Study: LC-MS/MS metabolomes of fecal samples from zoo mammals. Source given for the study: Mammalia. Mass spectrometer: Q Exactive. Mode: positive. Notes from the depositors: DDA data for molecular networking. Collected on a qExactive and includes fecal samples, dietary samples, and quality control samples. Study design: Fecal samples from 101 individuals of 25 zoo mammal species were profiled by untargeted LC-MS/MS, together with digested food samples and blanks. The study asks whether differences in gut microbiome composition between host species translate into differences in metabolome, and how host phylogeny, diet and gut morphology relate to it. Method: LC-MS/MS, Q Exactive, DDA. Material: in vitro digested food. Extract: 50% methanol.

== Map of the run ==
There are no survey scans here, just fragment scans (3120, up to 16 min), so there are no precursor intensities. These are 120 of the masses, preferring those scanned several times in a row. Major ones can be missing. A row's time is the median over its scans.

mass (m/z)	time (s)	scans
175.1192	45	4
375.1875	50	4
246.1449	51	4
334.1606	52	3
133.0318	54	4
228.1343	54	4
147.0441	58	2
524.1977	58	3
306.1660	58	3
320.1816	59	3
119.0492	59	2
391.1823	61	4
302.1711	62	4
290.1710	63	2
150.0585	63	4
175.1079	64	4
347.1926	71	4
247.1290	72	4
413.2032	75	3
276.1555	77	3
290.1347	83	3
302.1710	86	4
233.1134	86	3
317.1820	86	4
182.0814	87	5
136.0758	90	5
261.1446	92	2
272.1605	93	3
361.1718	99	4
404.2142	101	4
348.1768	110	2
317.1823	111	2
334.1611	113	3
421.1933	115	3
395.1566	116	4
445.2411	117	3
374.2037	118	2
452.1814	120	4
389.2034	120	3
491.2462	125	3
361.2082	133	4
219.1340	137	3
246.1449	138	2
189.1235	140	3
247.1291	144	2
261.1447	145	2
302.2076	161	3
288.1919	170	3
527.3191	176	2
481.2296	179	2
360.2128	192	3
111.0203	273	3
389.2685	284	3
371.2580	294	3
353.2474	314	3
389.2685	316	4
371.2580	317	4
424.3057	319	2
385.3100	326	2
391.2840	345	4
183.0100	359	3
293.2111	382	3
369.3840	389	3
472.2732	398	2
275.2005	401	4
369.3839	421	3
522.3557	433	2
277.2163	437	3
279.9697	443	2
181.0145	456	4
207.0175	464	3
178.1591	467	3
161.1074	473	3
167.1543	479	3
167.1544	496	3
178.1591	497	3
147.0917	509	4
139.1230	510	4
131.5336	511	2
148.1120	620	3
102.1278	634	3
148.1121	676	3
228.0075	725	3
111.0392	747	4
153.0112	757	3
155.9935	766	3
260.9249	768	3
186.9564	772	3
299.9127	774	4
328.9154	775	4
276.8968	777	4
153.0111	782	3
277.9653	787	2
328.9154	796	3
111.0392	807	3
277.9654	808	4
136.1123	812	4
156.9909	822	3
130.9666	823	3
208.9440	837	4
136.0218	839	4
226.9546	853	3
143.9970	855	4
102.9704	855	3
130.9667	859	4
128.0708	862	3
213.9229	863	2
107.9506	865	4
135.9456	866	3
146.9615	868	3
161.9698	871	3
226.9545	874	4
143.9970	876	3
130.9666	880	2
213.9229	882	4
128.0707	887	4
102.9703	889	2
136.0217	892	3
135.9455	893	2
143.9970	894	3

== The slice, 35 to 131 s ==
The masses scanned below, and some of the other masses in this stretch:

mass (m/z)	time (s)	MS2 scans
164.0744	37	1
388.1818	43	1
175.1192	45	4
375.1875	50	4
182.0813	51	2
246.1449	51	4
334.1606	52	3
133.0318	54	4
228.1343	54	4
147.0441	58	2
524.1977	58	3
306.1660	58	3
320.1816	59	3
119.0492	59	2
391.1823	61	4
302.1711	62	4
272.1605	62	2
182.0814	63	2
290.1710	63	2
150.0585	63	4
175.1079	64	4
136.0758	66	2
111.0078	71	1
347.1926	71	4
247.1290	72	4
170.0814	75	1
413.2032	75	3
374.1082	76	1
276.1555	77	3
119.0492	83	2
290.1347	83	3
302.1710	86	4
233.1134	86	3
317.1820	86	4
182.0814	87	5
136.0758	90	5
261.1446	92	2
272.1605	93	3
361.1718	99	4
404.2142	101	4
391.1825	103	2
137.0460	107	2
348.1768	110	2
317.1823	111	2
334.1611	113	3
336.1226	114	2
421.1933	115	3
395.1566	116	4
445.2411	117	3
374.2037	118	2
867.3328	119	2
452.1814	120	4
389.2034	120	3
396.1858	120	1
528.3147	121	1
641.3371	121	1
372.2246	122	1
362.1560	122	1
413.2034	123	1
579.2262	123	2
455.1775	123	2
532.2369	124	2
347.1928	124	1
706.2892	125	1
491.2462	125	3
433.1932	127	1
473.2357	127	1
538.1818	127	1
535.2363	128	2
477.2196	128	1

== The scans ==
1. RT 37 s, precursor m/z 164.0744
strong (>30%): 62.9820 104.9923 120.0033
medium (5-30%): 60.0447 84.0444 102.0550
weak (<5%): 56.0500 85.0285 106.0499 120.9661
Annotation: Composition C6H14NO2S+; not identified further. This scan alone may not settle the call. Some main peaks are unassigned, so the spectrum may be mixed.

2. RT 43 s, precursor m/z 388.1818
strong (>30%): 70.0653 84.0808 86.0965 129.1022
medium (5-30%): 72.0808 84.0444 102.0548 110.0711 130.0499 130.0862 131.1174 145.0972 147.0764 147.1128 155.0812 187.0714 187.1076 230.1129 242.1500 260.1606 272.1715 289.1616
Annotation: Small ions: 155.0812 C7H11N2O2+, 147.1128 C6H15N2O2+, 147.0764 C5H11N2O3+, 145.0972 C6H13N2O2+, 131.1174 C6H15N2O+, 130.0862 C6H12NO2+, 130.0499 C5H8NO3+, 129.1022 C6H13N2O+, 110.0711 C5H8N3+, 102.0548 C4H8NO2+, 86.0965 C5H12N+, 84.0808 C5H10N+, 84.0444 C4H6NO+, 72.0808 C4H10N+, 70.0653 C4H8N+. Often a marker: 86.0965 (leucine or isoleucine immonium), 84.0808 (lysine or pipecolate immonium), 84.0444 (glutamate or glutamine fragment); isomers are possible. No formula scored well. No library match.

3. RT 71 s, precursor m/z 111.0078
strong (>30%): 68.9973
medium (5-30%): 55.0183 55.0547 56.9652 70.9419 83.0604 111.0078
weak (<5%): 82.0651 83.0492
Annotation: Tentative composition C5H3O3+. (p = 0.56).
Ranked candidates:
- 0.25 Acetonedicarboxylic acid, O=C(O)CC(=O)CC(=O)O as [M+H-2H2O]+
- 0.04 4,5-dihydroxypyran-2-one, O=c1cc(O)c(O)co1 as [M+H-H2O]+
- 0.71 something else
Peak assignments:
- m/z 111.0078 C5H3O3+ (precursor)
- m/z 68.9973 C3HO2+ loss of C2H2O
- m/z 55.0183 C3H3O+ loss of C2O2

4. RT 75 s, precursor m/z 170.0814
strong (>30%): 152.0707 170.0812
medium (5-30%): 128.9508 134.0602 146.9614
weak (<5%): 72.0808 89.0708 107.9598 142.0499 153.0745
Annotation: Likely formula C8H11NO3 ([M+H]+, ion C8H12NO3+). (p = 0.83).
Ranked candidates for C8H11NO3 [M+H]+:
- 0.34 Norepinephrine, NCC(O)c1ccc(O)c(O)c1
- 0.05 pyridoxine, Cc1ncc(CO)c(CO)c1O
- 0.61 something else
Peak assignments:
- m/z 170.0812 C8H12NO3+ (precursor)
- m/z 152.0707 C8H10NO2+ loss of H2O
- m/z 134.0602 C8H8NO+ loss of 2 H2O

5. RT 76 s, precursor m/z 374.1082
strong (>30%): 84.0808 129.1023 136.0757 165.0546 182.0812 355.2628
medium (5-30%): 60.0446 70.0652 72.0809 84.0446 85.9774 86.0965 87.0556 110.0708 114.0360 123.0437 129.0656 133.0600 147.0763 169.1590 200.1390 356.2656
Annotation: Small ions: 169.1590 C11H21O+, 147.0763 C5H11N2O3+, 136.0757 C8H10NO+, 129.1023 C6H13N2O+, 129.0656 C5H9N2O2+, 123.0437 C7H7O2+, 87.0556 C3H7N2O+, 86.0965 C5H12N+, 84.0808 C5H10N+, 84.0446 C4H6NO+, 72.0809 C4H10N+, 70.0652 C4H8N+, 60.0446 C2H6NO+. Often a marker: 136.0757 (tyrosine immonium), 84.0808 (lysine or pipecolate immonium), 70.0652 (proline immonium); isomers are possible. No formula scored well. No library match.

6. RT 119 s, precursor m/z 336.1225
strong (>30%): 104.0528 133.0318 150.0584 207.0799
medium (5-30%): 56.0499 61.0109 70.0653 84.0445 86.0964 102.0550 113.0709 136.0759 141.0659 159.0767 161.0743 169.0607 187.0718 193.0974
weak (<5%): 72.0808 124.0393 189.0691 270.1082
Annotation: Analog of Glycyl-dl-methionine (CSCCC(NC(=O)CN)C(=O)O); mass difference +129.0426, +C5H7NO3. So [M+H]+ of C12H21N3O6S. Treat the relationship as a lead only.
Peak assignments:
- m/z 207.0799 C7H15N2O3S+ loss of C5H7NO3
- m/z 161.0743 C6H13N2OS+ loss of C6H9NO5
- m/z 159.0767 C6H11N2O3+ loss of C6H11NO3S
- m/z 150.0584 C5H12NO2S+ loss of C7H10N2O4
- m/z 136.0759 C8H10NO+
- m/z 133.0318 C5H9O2S+
- m/z 113.0709 C5H9N2O+
- m/z 104.0528 C4H10NS+
- m/z 102.0550 C4H8NO2+
- m/z 86.0964 C5H12N+
- m/z 84.0445 C4H6NO+
- m/z 72.0808 C4H10N+
- m/z 70.0653 C4H8N+
- m/z 61.0109 C2H5S+
- m/z 56.0499 C3H6N+

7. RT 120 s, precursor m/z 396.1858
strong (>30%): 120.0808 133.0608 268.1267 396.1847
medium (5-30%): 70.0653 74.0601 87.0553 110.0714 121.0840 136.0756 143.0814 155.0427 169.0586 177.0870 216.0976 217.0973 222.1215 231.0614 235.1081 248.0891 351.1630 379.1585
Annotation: Likely formula C15H27N5O6 ([M+Na]+, ion C15H27N5NaO6+). (p = 0.93).
Peak assignments:
- m/z 396.1847 C15H27N5NaO6+ (precursor)
- m/z 379.1585 C15H24N4NaO6+ loss of NH3
- m/z 351.1630 C14H24N4NaO5+ loss of CH3NO
- m/z 268.1267 C10H19N3NaO4+ loss of C5H8N2O2
- m/z 248.0891 C11H15NNaO4+ loss of C4H12N4O2
- m/z 235.1081 C12H15N2O3+
- m/z 231.0614 C8H11N2O6+ loss of C7H16N3Na
- m/z 222.1215 C9H17N3NaO2+ loss of C6H10N2O4
- m/z 217.0973 C12H13N2O2+
- m/z 216.0976 C8H14N3O4+ loss of C7H13N2NaO2
- m/z 177.0870 C6H13N2O4+
- m/z 169.0586 C5H10N2NaO3+
- m/z 155.0427 C4H8N2NaO3+
- m/z 143.0814 C6H11N2O2+
- m/z 136.0756 C8H10NO+
- m/z 133.0608 C4H9N2O3+
- m/z 120.0808 C8H10N+
- m/z 110.0714 C5H8N3+
- m/z 87.0553 C3H7N2O+
- m/z 74.0601 C3H8NO+
- m/z 70.0653 C4H8N+

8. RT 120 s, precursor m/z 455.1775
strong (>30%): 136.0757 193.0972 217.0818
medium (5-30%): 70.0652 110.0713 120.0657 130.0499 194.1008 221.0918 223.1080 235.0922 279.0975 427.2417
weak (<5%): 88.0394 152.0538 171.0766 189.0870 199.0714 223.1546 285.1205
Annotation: Likely formula C19H26N4O9 ([M+H]+, ion C19H27N4O9+). (p = 0.99). Class: Polypeptides.
Ranked candidates for C19H26N4O9 [M+H]+:
- 0.22 CC(O)C(NC(=O)C(CC(=O)O)NC(=O)C(Cc1ccc(O)cc1)NC(=O)CN)C(=O)O (in silico)
- 0.78 something else
Peak assignments:
- m/z 279.0975 C13H15N2O5+ loss of C6H12N2O4
- m/z 235.0922 C8H15N2O6+
- m/z 223.1080 C11H15N2O3+
- m/z 221.0918 C11H13N2O3+
- m/z 217.0818 C8H13N2O5+
- m/z 193.0972 C10H13N2O2+
- m/z 171.0766 C7H11N2O3+
- m/z 136.0757 C8H10NO+
- m/z 130.0499 C5H8NO3+
- m/z 120.0657 C4H10NO3+
- m/z 110.0713 C5H8N3+
- m/z 88.0394 C3H6NO2+
- m/z 70.0652 C4H8N+

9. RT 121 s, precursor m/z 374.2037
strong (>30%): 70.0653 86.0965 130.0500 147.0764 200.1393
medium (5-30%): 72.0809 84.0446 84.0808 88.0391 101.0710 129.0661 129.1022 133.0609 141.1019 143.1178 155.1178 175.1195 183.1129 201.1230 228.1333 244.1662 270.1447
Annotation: Comes out with scan 7, and together they fit one molecule, C15H27N5O6, as [M+Na]+ there and [M+H]+ here. That would make the ion C15H28N5O6+.
Peak assignments:
- m/z 270.1447 C12H20N3O4+ loss of C3H8N2O2
- m/z 244.1662 C11H22N3O3+ loss of C4H6N2O3
- m/z 201.1230 C9H17N2O3+ loss of C6H11N3O3
- m/z 200.1393 C9H18N3O2+ loss of C6H10N2O4
- m/z 183.1129 C9H15N2O2+ loss of C6H13N3O4
- m/z 175.1195 C6H15N4O2+ loss of C9H13NO4
- m/z 155.1178 C8H15N2O+
- m/z 147.0764 C5H11N2O3+
- m/z 143.1178 C7H15N2O+
- m/z 141.1019 C7H13N2O+
- m/z 133.0609 C4H9N2O3+
- m/z 130.0500 C5H8NO3+
- m/z 129.1022 C6H13N2O+
- m/z 129.0661 C5H9N2O2+
- m/z 101.0710 C4H9N2O+
- m/z 88.0391 C3H6NO2+
- m/z 86.0965 C5H12N+
- m/z 84.0808 C5H10N+
- m/z 84.0446 C4H6NO+
- m/z 72.0809 C4H10N+
- m/z 70.0653 C4H8N+

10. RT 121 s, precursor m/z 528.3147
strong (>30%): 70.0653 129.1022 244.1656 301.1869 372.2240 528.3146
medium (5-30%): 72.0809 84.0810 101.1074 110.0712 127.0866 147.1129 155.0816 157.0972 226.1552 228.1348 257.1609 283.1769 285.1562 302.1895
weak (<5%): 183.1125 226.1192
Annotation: Likely formula C23H41N7O7 ([M+H]+, ion C23H42N7O7+). (p = 0.93).
Peak assignments:
- m/z 528.3146 C23H42N7O7+ (precursor)
- m/z 372.2240 C16H30N5O5+ loss of C7H12N2O2
- m/z 301.1869 C13H25N4O4+
- m/z 285.1562 C12H21N4O4+
- m/z 283.1769 C13H23N4O3+
- m/z 257.1609 C11H21N4O3+
- m/z 244.1656 C11H22N3O3+
- m/z 228.1348 C10H18N3O3+
- m/z 226.1552 C11H20N3O2+
- m/z 226.1192 C10H16N3O3+
- m/z 183.1125 C9H15N2O2+
- m/z 157.0972 C7H13N2O2+
- m/z 155.0816 C7H11N2O2+
- m/z 147.1129 C6H15N2O2+
- m/z 129.1022 C6H13N2O+
- m/z 127.0866 C6H11N2O+
- m/z 110.0712 C5H8N3+
- m/z 101.1074 C5H13N2+
- m/z 84.0810 C5H10N+
- m/z 72.0809 C4H10N+
- m/z 70.0653 C4H8N+

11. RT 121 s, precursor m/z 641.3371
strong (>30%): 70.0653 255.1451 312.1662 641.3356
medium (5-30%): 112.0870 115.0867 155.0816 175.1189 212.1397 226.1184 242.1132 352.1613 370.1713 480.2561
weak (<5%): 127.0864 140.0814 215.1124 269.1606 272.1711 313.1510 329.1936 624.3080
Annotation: Likely formula C26H44N10O9 ([M+H]+, ion C26H45N10O9+). (p = 0.91). Class: Polypeptides.
Peak assignments:
- m/z 641.3356 C26H45N10O9+ (precursor)
- m/z 480.2561 C21H34N7O6+ loss of C5H11N3O3
- m/z 370.1713 C15H24N5O6+
- m/z 272.1711 C11H22N5O3+
- m/z 269.1606 C12H21N4O3+
- m/z 255.1451 C11H19N4O3+
- m/z 242.1132 C10H16N3O4+
- m/z 226.1184 C10H16N3O3+
- m/z 212.1397 C10H18N3O2+
- m/z 175.1189 C6H15N4O2+
- m/z 155.0816 C7H11N2O2+
- m/z 140.0814 C6H10N3O+
- m/z 127.0864 C6H11N2O+
- m/z 115.0867 C5H11N2O+
- m/z 112.0870 C5H10N3+
- m/z 70.0653 C4H8N+

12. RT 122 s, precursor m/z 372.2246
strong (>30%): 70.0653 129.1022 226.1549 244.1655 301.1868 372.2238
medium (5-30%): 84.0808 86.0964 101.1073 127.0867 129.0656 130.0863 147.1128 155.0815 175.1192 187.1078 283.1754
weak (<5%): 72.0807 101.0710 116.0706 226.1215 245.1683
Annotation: Composition C16H30N5O5+; not identified further. (p = 1.00). Class: Polypeptides.
Peak assignments:
- m/z 372.2238 C16H30N5O5+ (precursor)
- m/z 301.1868 C13H25N4O4+ loss of C3H5NO
- m/z 244.1655 C11H22N3O3+ loss of C5H8N2O2
- m/z 226.1549 C11H20N3O2+ loss of C5H10N2O3
- m/z 187.1078 C8H15N2O3+ loss of C8H15N3O2
- m/z 175.1192 C6H15N4O2+ loss of C10H15NO3
- m/z 155.0815 C7H11N2O2+
- m/z 147.1128 C6H15N2O2+
- m/z 130.0863 C6H12NO2+
- m/z 129.1022 C6H13N2O+
- m/z 129.0656 C5H9N2O2+
- m/z 127.0867 C6H11N2O+
- m/z 101.1073 C5H13N2+
- m/z 86.0964 C5H12N+
- m/z 84.0808 C5H10N+
- m/z 70.0653 C4H8N+

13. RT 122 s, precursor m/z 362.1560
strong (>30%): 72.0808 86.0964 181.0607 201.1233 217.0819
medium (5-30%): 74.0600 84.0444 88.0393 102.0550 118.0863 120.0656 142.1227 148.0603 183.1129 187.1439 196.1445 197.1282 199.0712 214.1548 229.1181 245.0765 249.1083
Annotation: Likely formula C14H23N3O8 ([M+H]+, ion C14H24N3O8+). (p = 0.98).
Peak assignments:
- m/z 249.1083 C9H17N2O6+ loss of C5H7NO2
- m/z 245.0765 C9H13N2O6+ loss of C5H11NO2
- m/z 229.1181 C10H17N2O4+ loss of C4H7NO4
- m/z 217.0819 C8H13N2O5+ loss of C6H11NO3
- m/z 214.1548 C10H20N3O2+ loss of C4H4O6
- m/z 201.1233 C9H17N2O3+ loss of C5H7NO5
- m/z 199.0712 C8H11N2O4+ loss of C6H13NO4
- m/z 197.1282 C10H17N2O2+ loss of C4H7NO6
- m/z 196.1445 C10H18N3O+ loss of C4H6O7
- m/z 187.1439 C9H19N2O2+ loss of C5H5NO6
- m/z 183.1129 C9H15N2O2+ loss of C5H9NO6
- m/z 181.0607 C8H9N2O3+ loss of C6H15NO5
- m/z 148.0603 C5H10NO4+
- m/z 142.1227 C8H16NO+
- m/z 120.0656 C4H10NO3+
- m/z 118.0863 C5H12NO2+
- m/z 102.0550 C4H8NO2+
- m/z 88.0393 C3H6NO2+
- m/z 86.0964 C5H12N+
- m/z 84.0444 C4H6NO+
- m/z 74.0600 C3H8NO+
- m/z 72.0808 C4H10N+

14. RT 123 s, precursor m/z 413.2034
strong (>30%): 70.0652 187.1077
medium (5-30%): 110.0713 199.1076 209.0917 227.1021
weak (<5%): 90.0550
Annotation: Likely formula C18H28N4O7 ([M+H]+, ion C18H29N4O7+). (p = 0.99).
Ranked candidates for C18H28N4O7 [M+H]+:
- 0.20 CC(NC(=O)C1CCCN1C(=O)C(CCC(=O)O)NC(=O)C1CCCN1)C(=O)O (in silico)
- 0.80 something else
Peak assignments:
- m/z 227.1021 C10H15N2O4+ loss of C8H14N2O3
- m/z 209.0917 C10H13N2O3+
- m/z 199.1076 C9H15N2O3+
- m/z 187.1077 C8H15N2O3+
- m/z 110.0713 C5H8N3+
- m/z 90.0550 C3H8NO2+
- m/z 70.0652 C4H8N+

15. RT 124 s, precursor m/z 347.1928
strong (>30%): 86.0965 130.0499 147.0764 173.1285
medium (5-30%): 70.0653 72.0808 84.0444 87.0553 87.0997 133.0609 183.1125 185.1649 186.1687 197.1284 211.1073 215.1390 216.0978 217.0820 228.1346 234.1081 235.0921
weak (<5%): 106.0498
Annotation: Likely formula C14H26N4O6 ([M+H]+, ion C14H27N4O6+). (p = 0.98). Class: Polypeptides.
Peak assignments:
- m/z 235.0921 C8H15N2O6+ loss of C6H12N2
- m/z 234.1081 C8H16N3O5+ loss of C6H11NO
- m/z 228.1346 C10H18N3O3+ loss of C4H9NO3
- m/z 217.0820 C8H13N2O5+ loss of C6H14N2O
- m/z 216.0978 C8H14N3O4+ loss of C6H13NO2
- m/z 215.1390 C10H19N2O3+ loss of C4H8N2O3
- m/z 211.1073 C10H15N2O3+ loss of C4H12N2O3
- m/z 197.1284 C10H17N2O2+ loss of C4H10N2O4
- m/z 185.1649 C10H21N2O+ loss of C4H6N2O5
- m/z 183.1125 C9H15N2O2+ loss of C5H12N2O4
- m/z 173.1285 C8H17N2O2+ loss of C6H10N2O4
- m/z 147.0764 C5H11N2O3+
- m/z 133.0609 C4H9N2O3+
- m/z 130.0499 C5H8NO3+
- m/z 106.0498 C3H8NO3+
- m/z 87.0553 C3H7N2O+
- m/z 86.0965 C5H12N+
- m/z 84.0444 C4H6NO+
- m/z 72.0808 C4H10N+
- m/z 70.0653 C4H8N+

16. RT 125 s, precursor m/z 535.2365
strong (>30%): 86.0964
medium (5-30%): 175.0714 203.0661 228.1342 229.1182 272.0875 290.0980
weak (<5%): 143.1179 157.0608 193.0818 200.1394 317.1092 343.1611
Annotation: Likely formula C20H34N6O11 ([M+H]+, ion C20H35N6O11+). (p = 0.96).
Peak assignments:
- m/z 317.1092 C11H17N4O7+
- m/z 290.0980 C10H16N3O7+
- m/z 272.0875 C10H14N3O6+
- m/z 229.1182 C10H17N2O4+
- m/z 228.1342 C10H18N3O3+
- m/z 203.0661 C7H11N2O5+
- m/z 200.1394 C9H18N3O2+
- m/z 193.0818 C6H13N2O5+
- m/z 175.0714 C6H11N2O4+
- m/z 157.0608 C6H9N2O3+
- m/z 143.1179 C7H15N2O+
- m/z 86.0964 C5H12N+

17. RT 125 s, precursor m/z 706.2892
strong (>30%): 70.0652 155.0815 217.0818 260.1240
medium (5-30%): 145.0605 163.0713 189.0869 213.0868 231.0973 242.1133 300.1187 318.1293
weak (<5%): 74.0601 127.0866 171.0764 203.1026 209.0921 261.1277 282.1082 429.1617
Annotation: Likely formula C27H43N7O15 ([M+H]+, ion C27H44N7O15+). (p = 0.97). Class: Polypeptides.
Peak assignments:
- m/z 318.1293 C12H20N3O7+
- m/z 300.1187 C12H18N3O6+
- m/z 260.1240 C10H18N3O5+
- m/z 242.1133 C10H16N3O4+
- m/z 231.0973 C9H15N2O5+
- m/z 217.0818 C8H13N2O5+
- m/z 213.0868 C9H13N2O4+
- m/z 209.0921 C10H13N2O3+
- m/z 189.0869 C7H13N2O4+
- m/z 163.0713 C5H11N2O4+
- m/z 155.0815 C7H11N2O2+
- m/z 145.0605 C5H9N2O3+
- m/z 70.0652 C4H8N+

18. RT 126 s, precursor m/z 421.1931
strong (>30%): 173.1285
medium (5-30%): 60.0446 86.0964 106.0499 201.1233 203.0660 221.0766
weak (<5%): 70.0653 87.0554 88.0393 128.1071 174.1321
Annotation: Likely formula C16H28N4O9 ([M+H]+, ion C16H29N4O9+). (p = 1.00).
Ranked candidates for C16H28N4O9 [M+H]+:
- 0.06 CC(C)CC(NC(=O)C(N)CO)C(=O)NC(CC(=O)O)C(=O)NC(CO)C(=O)O (in silico)
- 0.04 CCC(C)C(NC(=O)C(N)CO)C(=O)NC(CC(=O)O)C(=O)NC(CO)C(=O)O (in silico)
- 0.90 something else
Peak assignments:
- m/z 221.0766 C7H13N2O6+
- m/z 203.0660 C7H11N2O5+
- m/z 201.1233 C9H17N2O3+
- m/z 173.1285 C8H17N2O2+
- m/z 106.0499 C3H8NO3+
- m/z 86.0964 C5H12N+
- m/z 60.0446 C2H6NO+

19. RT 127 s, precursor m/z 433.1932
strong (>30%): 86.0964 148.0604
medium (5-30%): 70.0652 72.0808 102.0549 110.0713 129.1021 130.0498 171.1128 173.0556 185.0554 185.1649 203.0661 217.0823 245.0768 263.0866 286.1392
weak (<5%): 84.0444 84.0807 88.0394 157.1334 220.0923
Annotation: Likely formula C17H28N4O9 ([M+H]+, ion C17H29N4O9+). (p = 0.99).
Ranked candidates for C17H28N4O9 [M+H]+:
- 0.12 CCC(C)C(N)C(=O)NCC(=O)NC(CC(=O)O)C(=O)NC(CCC(=O)O)C(=O)O (in silico)
- 0.88 something else
Peak assignments:
- m/z 286.1392 C12H20N3O5+ loss of C5H9NO4
- m/z 263.0866 C9H15N2O7+ loss of C8H14N2O2
- m/z 245.0768 C9H13N2O6+ loss of C8H16N2O3
- m/z 220.0923 C7H14N3O5+
- m/z 217.0823 C8H13N2O5+
- m/z 203.0661 C7H11N2O5+
- m/z 185.1649 C10H21N2O+
- m/z 185.0554 C7H9N2O4+
- m/z 173.0556 C6H9N2O4+
- m/z 171.1128 C8H15N2O2+
- m/z 157.1334 C8H17N2O+
- m/z 148.0604 C5H10NO4+
- m/z 130.0498 C5H8NO3+
- m/z 129.1021 C6H13N2O+
- m/z 110.0713 C5H8N3+
- m/z 102.0549 C4H8NO2+
- m/z 88.0394 C3H6NO2+
- m/z 86.0964 C5H12N+
- m/z 84.0807 C5H10N+
- m/z 84.0444 C4H6NO+
- m/z 72.0808 C4H10N+
- m/z 70.0652 C4H8N+

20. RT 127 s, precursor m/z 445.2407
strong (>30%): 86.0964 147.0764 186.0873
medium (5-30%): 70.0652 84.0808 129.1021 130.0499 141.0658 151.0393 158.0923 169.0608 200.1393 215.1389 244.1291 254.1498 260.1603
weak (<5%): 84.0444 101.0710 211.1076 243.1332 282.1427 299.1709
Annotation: Likely formula C18H32N6O7 ([M+H]+, ion C18H33N6O7+). (p = 0.99). Class: Polypeptides.
Peak assignments:
- m/z 260.1603 C11H22N3O4+ loss of C7H11N3O3
- m/z 254.1498 C12H20N3O3+ loss of C6H13N3O4
- m/z 244.1291 C10H18N3O4+
- m/z 243.1332 C11H19N2O4+
- m/z 215.1389 C10H19N2O3+
- m/z 200.1393 C9H18N3O2+
- m/z 186.0873 C7H12N3O3+
- m/z 169.0608 C7H9N2O3+
- m/z 158.0923 C6H12N3O2+
- m/z 151.0393 C8H7O3+
- m/z 147.0764 C5H11N2O3+
- m/z 141.0658 C6H9N2O2+
- m/z 130.0499 C5H8NO3+
- m/z 129.1021 C6H13N2O+
- m/z 101.0710 C4H9N2O+
- m/z 86.0964 C5H12N+
- m/z 84.0808 C5H10N+
- m/z 84.0444 C4H6NO+
- m/z 70.0652 C4H8N+

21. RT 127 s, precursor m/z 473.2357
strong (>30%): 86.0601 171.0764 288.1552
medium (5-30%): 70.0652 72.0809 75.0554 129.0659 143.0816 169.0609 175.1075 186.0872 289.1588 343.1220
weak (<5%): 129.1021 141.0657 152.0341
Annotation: Likely formula C19H32N6O8 ([M+H]+, ion C19H33N6O8+). (p = 0.98).
Ranked candidates for C19H32N6O8 [M+H]+:
- 0.17 CC(C)C(NC(=O)CNC(=O)C1CC(O)CN1C(=O)C(CCC(N)=O)NC(=O)CN)C(=O)O (in silico)
- 0.83 something else
Peak assignments:
- m/z 288.1552 C12H22N3O5+ loss of C7H11N3O3
- m/z 186.0872 C7H12N3O3+
- m/z 175.1075 C7H15N2O3+
- m/z 171.0764 C7H11N2O3+
- m/z 169.0609 C7H9N2O3+
- m/z 143.0816 C6H11N2O2+
- m/z 129.1021 C6H13N2O+
- m/z 129.0659 C5H9N2O2+
- m/z 86.0601 C4H8NO+
- m/z 75.0554 C2H7N2O+
- m/z 72.0809 C4H10N+
- m/z 70.0652 C4H8N+

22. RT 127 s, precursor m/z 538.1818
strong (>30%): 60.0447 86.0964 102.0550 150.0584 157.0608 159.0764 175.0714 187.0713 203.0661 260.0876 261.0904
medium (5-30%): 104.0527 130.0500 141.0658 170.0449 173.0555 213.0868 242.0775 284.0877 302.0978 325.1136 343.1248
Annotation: Likely formula C19H31N5O11S ([M+H]+, ion C19H32N5O11S+). (p = 0.99). Class: Polypeptides.
Ranked candidates for C19H31N5O11S [M+H]+:
- 0.19 CSCCC(NC(=O)C(CCC(=O)O)NC(=O)CNC(=O)C(CC(=O)O)NC(=O)C(N)CO)C(=O)O (in silico)
- 0.81 something else
Peak assignments:
- m/z 343.1248 C13H19N4O7+ loss of C6H13NO4S
- m/z 302.0978 C11H16N3O7+
- m/z 284.0877 C11H14N3O6+
- m/z 260.0876 C9H14N3O6+
- m/z 242.0775 C9H12N3O5+
- m/z 213.0868 C9H13N2O4+
- m/z 203.0661 C7H11N2O5+
- m/z 187.0713 C7H11N2O4+
- m/z 175.0714 C6H11N2O4+
- m/z 173.0555 C6H9N2O4+
- m/z 170.0449 C7H8NO4+
- m/z 159.0764 C6H11N2O3+
- m/z 157.0608 C6H9N2O3+
- m/z 150.0584 C5H12NO2S+
- m/z 141.0658 C6H9N2O2+
- m/z 130.0500 C5H8NO3+
- m/z 104.0527 C4H10NS+
- m/z 102.0550 C4H8NO2+
- m/z 86.0964 C5H12N+
- m/z 60.0447 C2H6NO+

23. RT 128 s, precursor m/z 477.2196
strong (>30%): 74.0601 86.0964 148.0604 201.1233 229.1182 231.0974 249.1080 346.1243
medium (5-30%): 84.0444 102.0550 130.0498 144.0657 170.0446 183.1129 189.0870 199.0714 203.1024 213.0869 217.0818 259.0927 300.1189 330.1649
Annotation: Likely formula C19H32N4O10 ([M+H]+, ion C19H33N4O10+). (p = 1.00). Class: Polypeptides.
Ranked candidates for C19H32N4O10 [M+H]+:
- 0.15 CC(C)CC(N)C(=O)NC(CC(=O)O)C(=O)NC(C(=O)NC(CCC(=O)O)C(=O)O)C(C)O (in silico)
- 0.85 something else
Peak assignments:
- m/z 346.1243 C13H20N3O8+ loss of C6H13NO2
- m/z 330.1649 C14H24N3O6+ loss of C5H9NO4
- m/z 300.1189 C12H18N3O6+ loss of C7H15NO4
- m/z 259.0927 C10H15N2O6+
- m/z 249.1080 C9H17N2O6+
- m/z 231.0974 C9H15N2O5+
- m/z 229.1182 C10H17N2O4+
- m/z 217.0818 C8H13N2O5+
- m/z 213.0869 C9H13N2O4+
- m/z 203.1024 C8H15N2O4+
- m/z 201.1233 C9H17N2O3+
- m/z 199.0714 C8H11N2O4+
- m/z 189.0870 C7H13N2O4+
- m/z 183.1129 C9H15N2O2+
- m/z 170.0446 C7H8NO4+
- m/z 148.0604 C5H10NO4+
- m/z 144.0657 C6H10NO3+
- m/z 130.0498 C5H8NO3+
- m/z 102.0550 C4H8NO2+
- m/z 86.0964 C5H12N+
- m/z 84.0444 C4H6NO+
- m/z 74.0601 C3H8NO+

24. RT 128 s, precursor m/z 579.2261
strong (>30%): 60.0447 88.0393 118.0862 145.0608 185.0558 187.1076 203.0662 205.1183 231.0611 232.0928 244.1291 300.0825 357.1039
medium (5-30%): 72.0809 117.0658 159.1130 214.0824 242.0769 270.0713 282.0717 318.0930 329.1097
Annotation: Likely formula C21H34N6O13 ([M+H]+, ion C21H35N6O13+). (p = 0.98). Class: Polypeptides.
Ranked candidates for C21H34N6O13 [M+H]+:
- 0.17 CC(C)C(NC(=O)C(CO)NC(=O)CNC(=O)C(CO)NC(=O)C(CC(=O)O)NC(=O)C(N)CC(=O)O)C(=O)O (in silico)
- 0.83 something else
Peak assignments:
- m/z 329.1097 C12H17N4O7+
- m/z 318.0930 C11H16N3O8+
- m/z 300.0825 C11H14N3O7+
- m/z 282.0717 C11H12N3O6+
- m/z 270.0713 C10H12N3O6+
- m/z 244.1291 C10H18N3O4+
- m/z 242.0769 C9H12N3O5+
- m/z 232.0928 C8H14N3O5+
- m/z 231.0611 C8H11N2O6+
- m/z 214.0824 C8H12N3O4+
- m/z 205.1183 C8H17N2O4+
- m/z 203.0662 C7H11N2O5+
- m/z 187.1076 C8H15N2O3+
- m/z 185.0558 C7H9N2O4+
- m/z 159.1130 C7H15N2O2+
- m/z 145.0608 C5H9N2O3+
- m/z 118.0862 C5H12NO2+
- m/z 117.0658 C4H9N2O2+
- m/z 88.0393 C3H6NO2+
- m/z 72.0809 C4H10N+
- m/z 60.0447 C2H6NO+

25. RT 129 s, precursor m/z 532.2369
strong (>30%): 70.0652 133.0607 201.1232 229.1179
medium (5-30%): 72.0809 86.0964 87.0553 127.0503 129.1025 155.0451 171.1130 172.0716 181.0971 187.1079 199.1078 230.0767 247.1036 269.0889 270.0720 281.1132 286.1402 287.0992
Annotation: Likely formula C20H33N7O10 ([M+H]+, ion C20H34N7O10+). (p = 0.92).
Ranked candidates for C20H33N7O10 [M+H]+:
- 0.15 CC(C)CC(NC(=O)C(N)CC(=O)O)C(=O)NCC(=O)NC(CC(N)=O)C(=O)NC(CC(N)=O)C(=O)O (in silico)
- 0.85 something else
Peak assignments:
- m/z 287.0992 C10H15N4O6+
- m/z 281.1132 C13H17N2O5+
- m/z 270.0720 C10H12N3O6+
- m/z 269.0889 C10H13N4O5+
- m/z 247.1036 C8H15N4O5+
- m/z 230.0767 C8H12N3O5+
- m/z 229.1179 C10H17N2O4+
- m/z 201.1232 C9H17N2O3+
- m/z 199.1078 C9H15N2O3+
- m/z 187.1079 C8H15N2O3+
- m/z 181.0971 C9H13N2O2+
- m/z 172.0716 C6H10N3O3+
- m/z 171.1130 C8H15N2O2+
- m/z 155.0451 C6H7N2O3+
- m/z 133.0607 C4H9N2O3+
- m/z 129.1025 C6H13N2O+
- m/z 127.0503 C5H7N2O2+
- m/z 87.0553 C3H7N2O+
- m/z 86.0964 C5H12N+
- m/z 72.0809 C4H10N+
- m/z 70.0652 C4H8N+

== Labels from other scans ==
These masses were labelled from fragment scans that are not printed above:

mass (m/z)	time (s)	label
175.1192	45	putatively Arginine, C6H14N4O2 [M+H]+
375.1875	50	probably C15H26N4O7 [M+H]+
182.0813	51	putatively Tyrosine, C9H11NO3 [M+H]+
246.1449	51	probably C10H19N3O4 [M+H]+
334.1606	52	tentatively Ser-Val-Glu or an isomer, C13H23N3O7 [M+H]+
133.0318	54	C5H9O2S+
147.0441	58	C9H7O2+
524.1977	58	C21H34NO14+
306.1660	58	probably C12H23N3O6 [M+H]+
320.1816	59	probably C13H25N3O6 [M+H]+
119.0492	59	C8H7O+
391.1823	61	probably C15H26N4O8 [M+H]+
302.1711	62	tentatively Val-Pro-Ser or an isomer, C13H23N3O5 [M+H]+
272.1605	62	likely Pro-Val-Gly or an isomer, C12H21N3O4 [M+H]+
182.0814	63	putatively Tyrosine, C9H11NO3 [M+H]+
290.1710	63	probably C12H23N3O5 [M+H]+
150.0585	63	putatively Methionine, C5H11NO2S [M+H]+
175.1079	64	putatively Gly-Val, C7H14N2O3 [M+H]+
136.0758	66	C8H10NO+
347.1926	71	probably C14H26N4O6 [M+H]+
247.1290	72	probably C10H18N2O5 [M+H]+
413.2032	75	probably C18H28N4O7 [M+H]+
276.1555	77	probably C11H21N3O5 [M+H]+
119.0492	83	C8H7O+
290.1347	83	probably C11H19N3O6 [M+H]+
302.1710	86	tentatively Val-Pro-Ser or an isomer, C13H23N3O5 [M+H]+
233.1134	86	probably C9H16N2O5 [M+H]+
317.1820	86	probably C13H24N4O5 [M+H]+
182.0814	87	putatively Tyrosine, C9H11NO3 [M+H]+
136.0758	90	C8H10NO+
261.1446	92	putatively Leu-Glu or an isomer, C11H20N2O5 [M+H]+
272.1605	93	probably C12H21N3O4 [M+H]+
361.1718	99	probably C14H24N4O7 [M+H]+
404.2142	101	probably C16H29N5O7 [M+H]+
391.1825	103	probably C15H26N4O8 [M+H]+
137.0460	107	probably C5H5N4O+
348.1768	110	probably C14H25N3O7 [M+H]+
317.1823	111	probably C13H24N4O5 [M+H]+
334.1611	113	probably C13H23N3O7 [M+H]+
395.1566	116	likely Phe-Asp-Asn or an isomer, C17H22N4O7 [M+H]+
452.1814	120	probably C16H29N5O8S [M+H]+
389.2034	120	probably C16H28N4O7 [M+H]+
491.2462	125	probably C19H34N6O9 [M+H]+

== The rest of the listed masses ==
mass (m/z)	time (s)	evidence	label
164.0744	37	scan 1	probably C6H14NO2S+ (the spectrum may be mixed)
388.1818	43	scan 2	unassigned
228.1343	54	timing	probably [M+H-H2O]+ of the molecule that gives 246.1449 (C10H19N3O4)
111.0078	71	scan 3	tentatively C5H3O3+
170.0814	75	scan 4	probably C8H11NO3 [M+H]+
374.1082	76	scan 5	unassigned
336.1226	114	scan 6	probably C12H21N3O6S [M+H]+
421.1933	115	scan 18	probably C16H28N4O9 [M+H]+
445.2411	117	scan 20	probably C18H32N6O7 [M+H]+
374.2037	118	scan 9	probably C15H27N5O6 [M+H]+
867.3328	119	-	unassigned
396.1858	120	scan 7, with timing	probably [M+Na]+ of the molecule that gives 374.2037 (C15H27N5O6)
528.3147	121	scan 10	probably C23H41N7O7 [M+H]+
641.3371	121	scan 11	probably C26H44N10O9 [M+H]+
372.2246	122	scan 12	C16H30N5O5+
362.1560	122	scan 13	probably C14H23N3O8 [M+H]+
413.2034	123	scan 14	probably C18H28N4O7 [M+H]+
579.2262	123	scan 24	probably C21H34N6O13 [M+H]+
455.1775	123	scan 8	probably C19H26N4O9 [M+H]+
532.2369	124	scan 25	probably C20H33N7O10 [M+H]+
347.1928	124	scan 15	probably C14H26N4O6 [M+H]+
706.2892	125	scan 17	probably C27H43N7O15 [M+H]+
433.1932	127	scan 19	probably C17H28N4O9 [M+H]+
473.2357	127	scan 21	probably C19H32N6O8 [M+H]+
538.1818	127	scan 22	probably C19H31N5O11S [M+H]+
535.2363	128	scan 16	probably C20H34N6O11 [M+H]+
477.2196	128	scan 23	probably C19H32N4O10 [M+H]+

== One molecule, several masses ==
- At 51 s, 2 masses probably come from one molecule, C10H19N3O4: 246.1449 [M+H]+ and 228.1343 [M+H-H2O]+.
- At 118 s, 2 masses probably come from one molecule, C15H27N5O6: 374.2037 [M+H]+ and 396.1858 [M+Na]+.